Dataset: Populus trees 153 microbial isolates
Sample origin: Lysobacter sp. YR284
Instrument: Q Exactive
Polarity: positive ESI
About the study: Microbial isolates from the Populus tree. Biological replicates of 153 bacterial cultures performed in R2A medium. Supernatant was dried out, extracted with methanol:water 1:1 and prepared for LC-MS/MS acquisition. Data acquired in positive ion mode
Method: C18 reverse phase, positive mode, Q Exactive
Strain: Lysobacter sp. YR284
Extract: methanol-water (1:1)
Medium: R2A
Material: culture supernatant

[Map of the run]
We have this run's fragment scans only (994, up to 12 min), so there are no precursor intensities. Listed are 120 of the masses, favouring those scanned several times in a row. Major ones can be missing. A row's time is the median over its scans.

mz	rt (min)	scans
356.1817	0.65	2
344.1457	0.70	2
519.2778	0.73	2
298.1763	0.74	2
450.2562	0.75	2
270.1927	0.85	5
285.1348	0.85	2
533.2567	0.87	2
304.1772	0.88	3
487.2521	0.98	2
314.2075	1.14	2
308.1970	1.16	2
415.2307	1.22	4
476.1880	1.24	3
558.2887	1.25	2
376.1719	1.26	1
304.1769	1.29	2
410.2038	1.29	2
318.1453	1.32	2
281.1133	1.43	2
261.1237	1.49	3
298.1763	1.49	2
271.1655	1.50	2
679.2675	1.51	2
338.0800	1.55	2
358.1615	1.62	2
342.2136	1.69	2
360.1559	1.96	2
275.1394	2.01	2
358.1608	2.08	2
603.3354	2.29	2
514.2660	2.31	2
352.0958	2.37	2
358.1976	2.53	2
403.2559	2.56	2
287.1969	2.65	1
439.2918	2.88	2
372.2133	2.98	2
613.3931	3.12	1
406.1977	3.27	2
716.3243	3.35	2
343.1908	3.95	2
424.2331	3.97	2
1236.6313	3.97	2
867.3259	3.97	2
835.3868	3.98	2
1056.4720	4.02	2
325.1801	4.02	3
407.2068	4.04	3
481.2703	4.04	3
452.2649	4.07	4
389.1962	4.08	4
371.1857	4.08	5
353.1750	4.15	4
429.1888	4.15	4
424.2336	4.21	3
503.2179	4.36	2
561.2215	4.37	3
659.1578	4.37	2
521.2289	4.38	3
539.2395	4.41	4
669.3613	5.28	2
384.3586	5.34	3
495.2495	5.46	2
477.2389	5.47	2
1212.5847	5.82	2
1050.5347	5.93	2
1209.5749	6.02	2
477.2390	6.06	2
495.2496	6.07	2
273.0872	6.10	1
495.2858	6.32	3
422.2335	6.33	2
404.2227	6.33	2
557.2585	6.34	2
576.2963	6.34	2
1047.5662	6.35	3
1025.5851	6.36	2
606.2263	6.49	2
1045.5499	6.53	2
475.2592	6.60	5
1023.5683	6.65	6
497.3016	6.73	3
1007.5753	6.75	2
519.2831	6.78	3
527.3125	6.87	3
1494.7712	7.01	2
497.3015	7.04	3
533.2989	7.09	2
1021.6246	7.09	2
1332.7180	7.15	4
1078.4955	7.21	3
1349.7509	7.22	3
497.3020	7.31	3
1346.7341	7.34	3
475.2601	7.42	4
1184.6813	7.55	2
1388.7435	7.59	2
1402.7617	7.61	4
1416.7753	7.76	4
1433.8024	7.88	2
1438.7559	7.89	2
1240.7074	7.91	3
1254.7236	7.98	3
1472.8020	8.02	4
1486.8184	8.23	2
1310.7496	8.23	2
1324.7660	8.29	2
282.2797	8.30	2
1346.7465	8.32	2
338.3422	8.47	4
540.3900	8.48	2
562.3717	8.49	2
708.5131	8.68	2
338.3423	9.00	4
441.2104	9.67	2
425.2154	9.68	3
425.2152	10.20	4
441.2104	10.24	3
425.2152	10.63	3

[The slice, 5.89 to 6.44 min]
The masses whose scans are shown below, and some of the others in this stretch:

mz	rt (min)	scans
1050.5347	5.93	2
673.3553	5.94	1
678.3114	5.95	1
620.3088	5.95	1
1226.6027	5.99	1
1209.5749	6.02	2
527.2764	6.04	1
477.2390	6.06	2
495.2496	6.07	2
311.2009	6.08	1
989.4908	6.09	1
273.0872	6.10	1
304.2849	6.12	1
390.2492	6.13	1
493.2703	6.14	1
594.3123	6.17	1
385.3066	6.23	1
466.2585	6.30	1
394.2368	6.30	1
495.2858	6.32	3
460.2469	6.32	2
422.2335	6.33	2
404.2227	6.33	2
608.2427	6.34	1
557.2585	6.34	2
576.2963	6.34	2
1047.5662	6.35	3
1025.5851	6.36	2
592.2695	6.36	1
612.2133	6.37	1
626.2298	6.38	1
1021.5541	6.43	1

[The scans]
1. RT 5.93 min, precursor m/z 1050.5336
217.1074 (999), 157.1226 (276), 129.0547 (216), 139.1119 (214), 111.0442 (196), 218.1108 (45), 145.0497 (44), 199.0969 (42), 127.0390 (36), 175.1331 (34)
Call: C46H84NO25+; most likely C46H80O25 as [M+NH4]+. No structure assigned.

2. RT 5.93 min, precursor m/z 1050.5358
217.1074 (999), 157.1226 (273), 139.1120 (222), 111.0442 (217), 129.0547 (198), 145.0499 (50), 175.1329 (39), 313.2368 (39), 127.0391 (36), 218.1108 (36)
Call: C46H84NO25+; most likely C46H80O25 as [M+NH4]+. No structure assigned.

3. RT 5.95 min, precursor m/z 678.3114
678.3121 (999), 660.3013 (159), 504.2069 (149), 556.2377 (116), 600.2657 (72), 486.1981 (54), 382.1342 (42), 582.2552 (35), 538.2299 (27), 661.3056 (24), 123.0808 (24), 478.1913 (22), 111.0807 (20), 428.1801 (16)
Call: Ion formula probably C33H45N5NaO9+.

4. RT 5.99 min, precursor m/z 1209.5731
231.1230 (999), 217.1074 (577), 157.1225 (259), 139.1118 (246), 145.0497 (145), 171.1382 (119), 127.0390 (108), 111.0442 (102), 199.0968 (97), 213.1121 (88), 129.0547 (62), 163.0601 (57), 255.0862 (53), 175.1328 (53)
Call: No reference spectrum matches. Formula: undetermined. Fragments with one fitting formula: 171.1382 C10H19O2+, 157.1225 C9H17O2+, 145.0497 C6H9O4+, 139.1118 C9H15O+, 127.0390 C6H7O3+.

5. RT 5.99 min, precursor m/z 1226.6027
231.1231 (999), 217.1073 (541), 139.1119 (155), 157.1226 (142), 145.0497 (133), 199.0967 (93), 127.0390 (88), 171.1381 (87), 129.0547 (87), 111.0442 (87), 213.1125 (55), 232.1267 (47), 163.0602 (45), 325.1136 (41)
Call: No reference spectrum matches. Formula: undetermined. Fragments with one fitting formula: 171.1381 C10H19O2+, 157.1226 C9H17O2+, 145.0497 C6H9O4+, 139.1119 C9H15O+, 127.0390 C6H7O3+.

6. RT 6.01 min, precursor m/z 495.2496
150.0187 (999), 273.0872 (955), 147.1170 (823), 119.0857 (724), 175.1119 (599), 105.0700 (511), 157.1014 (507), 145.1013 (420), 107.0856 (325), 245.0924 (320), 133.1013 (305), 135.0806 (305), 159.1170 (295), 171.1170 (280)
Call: C28H35N2O6+; most likely C28H34N2O6 as [M+H]+. No structure assigned.

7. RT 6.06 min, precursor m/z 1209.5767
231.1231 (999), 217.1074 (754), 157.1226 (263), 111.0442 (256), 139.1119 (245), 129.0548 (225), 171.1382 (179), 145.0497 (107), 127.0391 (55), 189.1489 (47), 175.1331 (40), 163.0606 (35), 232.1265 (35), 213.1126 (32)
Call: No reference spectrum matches. Formula: undetermined. Fragments with one fitting formula: 171.1382 C10H19O2+, 157.1226 C9H17O2+, 139.1119 C9H15O+, 129.0548 C6H9O3+, 111.0442 C6H7O2+.

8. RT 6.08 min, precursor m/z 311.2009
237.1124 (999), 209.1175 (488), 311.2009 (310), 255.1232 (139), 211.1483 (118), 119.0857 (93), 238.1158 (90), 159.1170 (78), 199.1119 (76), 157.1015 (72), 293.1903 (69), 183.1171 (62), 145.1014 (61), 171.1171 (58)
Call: Ion formula probably C21H27O2+. Much of the strong signal is not assigned to this ion.

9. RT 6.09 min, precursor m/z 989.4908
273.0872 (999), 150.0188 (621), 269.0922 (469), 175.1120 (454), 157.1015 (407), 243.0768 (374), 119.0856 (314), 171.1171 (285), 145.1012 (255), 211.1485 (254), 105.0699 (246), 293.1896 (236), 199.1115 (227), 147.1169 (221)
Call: Appears at about the same time as scan 6, and together they fit one molecule, C28H34N2O6, as [M+H]+ there and [2M+H]+ here. Going by this scan only: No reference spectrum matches. Formula: undetermined. Fragments with one fitting formula: 171.1171 C13H15+, 157.1015 C12H13+, 145.1012 C11H13+, 119.0856 C9H11+, 105.0699 C8H9+.

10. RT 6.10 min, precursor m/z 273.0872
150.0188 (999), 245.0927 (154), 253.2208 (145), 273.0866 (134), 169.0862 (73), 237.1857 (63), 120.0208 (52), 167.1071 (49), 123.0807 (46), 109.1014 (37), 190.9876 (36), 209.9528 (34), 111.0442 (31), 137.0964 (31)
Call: Ion formula probably C14H13N2O4+.

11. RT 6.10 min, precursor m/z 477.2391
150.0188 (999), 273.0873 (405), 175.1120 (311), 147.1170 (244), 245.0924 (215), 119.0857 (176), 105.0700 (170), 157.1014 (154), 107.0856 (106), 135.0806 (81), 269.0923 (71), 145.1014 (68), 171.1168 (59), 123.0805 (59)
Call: Appears at about the same time as scan 6, and the two masses fit one molecule, C28H34N2O6, as [M+H]+ there and [M+H-H2O]+ here. The ion is then C28H33N2O5+.

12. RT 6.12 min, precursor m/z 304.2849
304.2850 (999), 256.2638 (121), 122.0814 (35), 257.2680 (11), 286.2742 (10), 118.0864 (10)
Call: [M+H]+ of C17H37NO3; a weak lead is N,N-bis(2-hydroxyethyl)tridecan-1-amine oxide, CCCCCCCCCCCCC[N+]([O-])(CCO)CCO or something close to it. Class: Organonitrogen compounds.

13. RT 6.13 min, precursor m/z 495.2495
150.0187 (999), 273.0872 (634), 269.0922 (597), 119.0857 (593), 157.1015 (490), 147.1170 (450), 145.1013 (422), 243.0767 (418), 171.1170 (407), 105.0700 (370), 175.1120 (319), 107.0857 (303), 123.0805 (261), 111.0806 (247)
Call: C28H35N2O6+; most likely C28H34N2O6 as [M+H]+. No structure assigned.

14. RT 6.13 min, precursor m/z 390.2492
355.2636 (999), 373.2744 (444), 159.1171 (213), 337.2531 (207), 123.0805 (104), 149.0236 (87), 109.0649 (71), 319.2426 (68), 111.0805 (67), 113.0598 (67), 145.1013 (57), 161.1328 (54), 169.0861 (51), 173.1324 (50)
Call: Ion formula probably C19H36NO7+. A better scan would help confirm this. Much of the strong signal is not assigned to this ion.

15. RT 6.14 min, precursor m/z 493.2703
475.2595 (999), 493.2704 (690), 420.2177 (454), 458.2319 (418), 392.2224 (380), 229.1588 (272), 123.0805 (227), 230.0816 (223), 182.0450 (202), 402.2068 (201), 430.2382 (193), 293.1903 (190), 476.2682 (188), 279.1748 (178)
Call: Composition C29H37N2O5+; not identified further.

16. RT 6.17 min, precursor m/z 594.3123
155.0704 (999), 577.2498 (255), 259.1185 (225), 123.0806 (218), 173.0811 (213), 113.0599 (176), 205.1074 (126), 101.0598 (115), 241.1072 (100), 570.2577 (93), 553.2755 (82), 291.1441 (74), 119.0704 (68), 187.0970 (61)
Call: Ion formula probably C27H48NO13+.

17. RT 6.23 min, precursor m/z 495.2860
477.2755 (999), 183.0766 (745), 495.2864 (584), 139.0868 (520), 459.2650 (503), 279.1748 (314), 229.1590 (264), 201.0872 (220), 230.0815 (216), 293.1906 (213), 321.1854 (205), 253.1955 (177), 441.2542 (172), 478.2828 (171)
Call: C29H39N2O5+; most likely C29H38N2O5 as [M+H]+. No structure assigned.

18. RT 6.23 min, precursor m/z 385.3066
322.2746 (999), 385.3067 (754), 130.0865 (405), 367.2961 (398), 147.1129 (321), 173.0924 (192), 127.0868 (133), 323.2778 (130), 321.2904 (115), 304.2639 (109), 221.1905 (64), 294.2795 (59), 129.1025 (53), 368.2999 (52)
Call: C21H41N2O4+; most likely C21H40N2O4 as [M+H]+. No structure assigned. Class: Carboxylic acids and derivatives.

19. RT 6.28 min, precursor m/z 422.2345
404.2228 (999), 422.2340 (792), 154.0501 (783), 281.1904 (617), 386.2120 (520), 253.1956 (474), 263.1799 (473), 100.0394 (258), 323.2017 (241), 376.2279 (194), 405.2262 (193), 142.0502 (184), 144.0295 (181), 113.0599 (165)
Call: Composition C26H32NO4+; not identified further.

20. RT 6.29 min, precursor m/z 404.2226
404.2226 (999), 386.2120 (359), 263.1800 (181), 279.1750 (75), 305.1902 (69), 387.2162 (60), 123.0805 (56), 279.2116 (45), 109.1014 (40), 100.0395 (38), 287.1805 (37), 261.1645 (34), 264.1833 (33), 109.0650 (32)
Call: Ion formula probably C26H30NO3+.

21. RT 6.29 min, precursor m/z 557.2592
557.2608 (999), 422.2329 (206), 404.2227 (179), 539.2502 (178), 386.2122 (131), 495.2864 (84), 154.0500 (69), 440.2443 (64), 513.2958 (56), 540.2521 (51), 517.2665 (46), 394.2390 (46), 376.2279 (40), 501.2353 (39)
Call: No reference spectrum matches. Formula: undetermined. Losses from the precursor: H2O to 539.2502. Fragments with one fitting formula: 154.0500 C7H8NO3+.

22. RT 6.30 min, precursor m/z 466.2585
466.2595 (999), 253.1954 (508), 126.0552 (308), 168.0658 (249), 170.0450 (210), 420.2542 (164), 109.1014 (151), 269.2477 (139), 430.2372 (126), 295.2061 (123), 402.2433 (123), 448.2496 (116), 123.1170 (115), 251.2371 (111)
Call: Composition C28H36NO5+; not identified further.

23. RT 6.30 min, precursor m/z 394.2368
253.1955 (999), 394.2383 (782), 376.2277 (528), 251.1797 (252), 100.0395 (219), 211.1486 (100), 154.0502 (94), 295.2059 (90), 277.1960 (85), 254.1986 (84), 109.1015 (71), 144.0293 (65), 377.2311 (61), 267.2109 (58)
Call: Ion formula probably C25H32NO3+.

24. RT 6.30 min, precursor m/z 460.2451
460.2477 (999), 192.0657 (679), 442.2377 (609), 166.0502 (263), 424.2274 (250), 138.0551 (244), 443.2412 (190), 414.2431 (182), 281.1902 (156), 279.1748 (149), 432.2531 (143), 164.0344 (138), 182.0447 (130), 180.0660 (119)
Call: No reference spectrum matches. Formula: undetermined. Fragments with one fitting formula: 138.0551 C7H8NO2+.

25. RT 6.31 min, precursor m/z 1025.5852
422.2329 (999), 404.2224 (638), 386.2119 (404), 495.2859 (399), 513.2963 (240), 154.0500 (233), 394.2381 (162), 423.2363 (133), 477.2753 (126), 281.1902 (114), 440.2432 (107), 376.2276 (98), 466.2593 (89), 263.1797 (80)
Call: Composition C58H81N4O12+; not identified further.

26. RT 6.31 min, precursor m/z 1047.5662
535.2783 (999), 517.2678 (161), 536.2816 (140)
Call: Ion formula probably C58H80N4NaO12+. Much of the strong signal is not assigned to this ion.

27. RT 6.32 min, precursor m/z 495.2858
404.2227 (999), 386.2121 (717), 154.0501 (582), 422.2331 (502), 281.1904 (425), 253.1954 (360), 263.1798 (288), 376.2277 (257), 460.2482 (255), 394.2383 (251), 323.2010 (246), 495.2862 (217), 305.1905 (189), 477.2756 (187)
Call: Composition C29H39N2O5+; not identified further.

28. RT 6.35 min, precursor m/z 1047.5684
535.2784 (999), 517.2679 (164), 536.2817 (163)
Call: Ion formula probably C58H80N4NaO12+. Much of the strong signal is not assigned to this ion.

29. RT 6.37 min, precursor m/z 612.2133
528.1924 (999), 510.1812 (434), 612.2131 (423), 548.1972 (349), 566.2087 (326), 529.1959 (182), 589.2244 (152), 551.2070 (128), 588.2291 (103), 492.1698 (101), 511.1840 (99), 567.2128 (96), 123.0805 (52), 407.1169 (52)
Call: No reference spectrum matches. Formula: undetermined. Losses from the precursor: CH2O2 to 566.2087, CH2O2 + H2O to 548.1972. Fragments with one fitting formula: 123.0805 C8H11O+.

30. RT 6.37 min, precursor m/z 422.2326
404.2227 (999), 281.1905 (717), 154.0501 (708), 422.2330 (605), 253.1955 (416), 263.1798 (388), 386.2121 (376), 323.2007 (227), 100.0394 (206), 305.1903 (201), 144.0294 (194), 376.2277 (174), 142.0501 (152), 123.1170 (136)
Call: Composition C26H32NO4+; not identified further.

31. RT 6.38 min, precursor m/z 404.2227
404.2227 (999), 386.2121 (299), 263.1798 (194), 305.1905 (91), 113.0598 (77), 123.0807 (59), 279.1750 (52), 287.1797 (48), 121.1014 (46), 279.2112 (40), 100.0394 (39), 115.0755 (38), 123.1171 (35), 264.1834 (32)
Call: Ion formula probably C26H30NO3+.

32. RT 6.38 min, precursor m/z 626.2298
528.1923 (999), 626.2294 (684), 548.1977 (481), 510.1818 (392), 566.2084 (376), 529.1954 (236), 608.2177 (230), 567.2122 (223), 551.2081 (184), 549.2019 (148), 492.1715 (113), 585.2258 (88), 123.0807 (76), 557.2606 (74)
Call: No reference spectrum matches. Formula: undetermined. Losses from the precursor: C2H4O2 to 566.2084. Fragments with one fitting formula: 123.0807 C8H11O+.

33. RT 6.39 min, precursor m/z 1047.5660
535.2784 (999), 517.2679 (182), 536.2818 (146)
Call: Ion formula probably C58H80N4NaO12+. Much of the strong signal is not assigned to this ion.

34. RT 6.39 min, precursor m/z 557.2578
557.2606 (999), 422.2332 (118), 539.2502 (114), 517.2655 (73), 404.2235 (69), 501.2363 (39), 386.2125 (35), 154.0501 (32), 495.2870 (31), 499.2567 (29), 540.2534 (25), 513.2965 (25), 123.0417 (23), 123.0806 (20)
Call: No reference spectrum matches. Formula: undetermined. Fragments with one fitting formula: 154.0501 C7H8NO3+, 123.0806 C8H11O+.

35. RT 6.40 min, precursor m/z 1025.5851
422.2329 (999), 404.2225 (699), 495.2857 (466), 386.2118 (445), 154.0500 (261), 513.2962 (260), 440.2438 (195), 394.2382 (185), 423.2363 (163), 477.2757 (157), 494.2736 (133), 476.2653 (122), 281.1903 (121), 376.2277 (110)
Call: Composition C58H81N4O12+; not identified further.

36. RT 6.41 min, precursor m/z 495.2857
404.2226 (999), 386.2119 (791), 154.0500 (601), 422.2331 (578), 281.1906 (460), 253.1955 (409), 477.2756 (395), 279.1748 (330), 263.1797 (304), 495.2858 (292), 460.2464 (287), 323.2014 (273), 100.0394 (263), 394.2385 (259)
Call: Composition C29H39N2O5+; not identified further.

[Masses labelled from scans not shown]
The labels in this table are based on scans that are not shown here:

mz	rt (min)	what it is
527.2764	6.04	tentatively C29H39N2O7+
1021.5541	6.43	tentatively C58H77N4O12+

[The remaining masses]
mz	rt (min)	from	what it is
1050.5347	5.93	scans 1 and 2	probably C46H80O25 [M+NH4]+
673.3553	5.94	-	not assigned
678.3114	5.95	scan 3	tentatively C33H45N5NaO9+
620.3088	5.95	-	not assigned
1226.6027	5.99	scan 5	not assigned
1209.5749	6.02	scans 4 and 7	not assigned
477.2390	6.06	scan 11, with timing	probably [M+H-H2O]+ of the molecule that gives 495.2496 (C28H34N2O6)
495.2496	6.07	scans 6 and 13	probably C28H34N2O6 [M+H]+
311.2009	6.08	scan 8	tentatively C21H27O2+ (the spectrum may be mixed)
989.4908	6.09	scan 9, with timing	probably [2M+H]+ of the molecule that gives 495.2496 (C28H34N2O6)
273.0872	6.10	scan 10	tentatively C14H13N2O4+
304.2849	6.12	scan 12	tentatively N,N-bis(2-hydroxyethyl)tridecan-1-amine oxide or an isomer, C17H37NO3 [M+H]+, usually a lab contaminant
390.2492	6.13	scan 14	tentatively C19H36NO7+ (the spectrum may be mixed)
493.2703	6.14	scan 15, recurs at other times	C29H37N2O5+ (perhaps background, or a peak's tail)
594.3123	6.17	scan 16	tentatively C27H48NO13+
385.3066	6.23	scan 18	probably C21H40N2O4 [M+H]+
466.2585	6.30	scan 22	C28H36NO5+
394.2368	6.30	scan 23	tentatively C25H32NO3+
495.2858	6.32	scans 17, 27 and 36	probably C29H38N2O5 [M+H]+
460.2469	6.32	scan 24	not assigned
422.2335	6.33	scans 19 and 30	C26H32NO4+
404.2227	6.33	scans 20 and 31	tentatively C26H30NO3+
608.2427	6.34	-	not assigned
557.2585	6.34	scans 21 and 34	not assigned
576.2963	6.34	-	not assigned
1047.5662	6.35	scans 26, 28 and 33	tentatively C58H80N4NaO12+ (the spectrum may be mixed)
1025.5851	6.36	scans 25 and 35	C58H81N4O12+
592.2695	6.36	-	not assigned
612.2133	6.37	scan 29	not assigned
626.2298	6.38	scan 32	not assigned

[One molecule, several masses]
- At 6.07 min, 3 masses probably come from one molecule, C28H34N2O6: 495.2496 [M+H]+, 477.2390 [M+H-H2O]+ and 989.4908 [2M+H]+.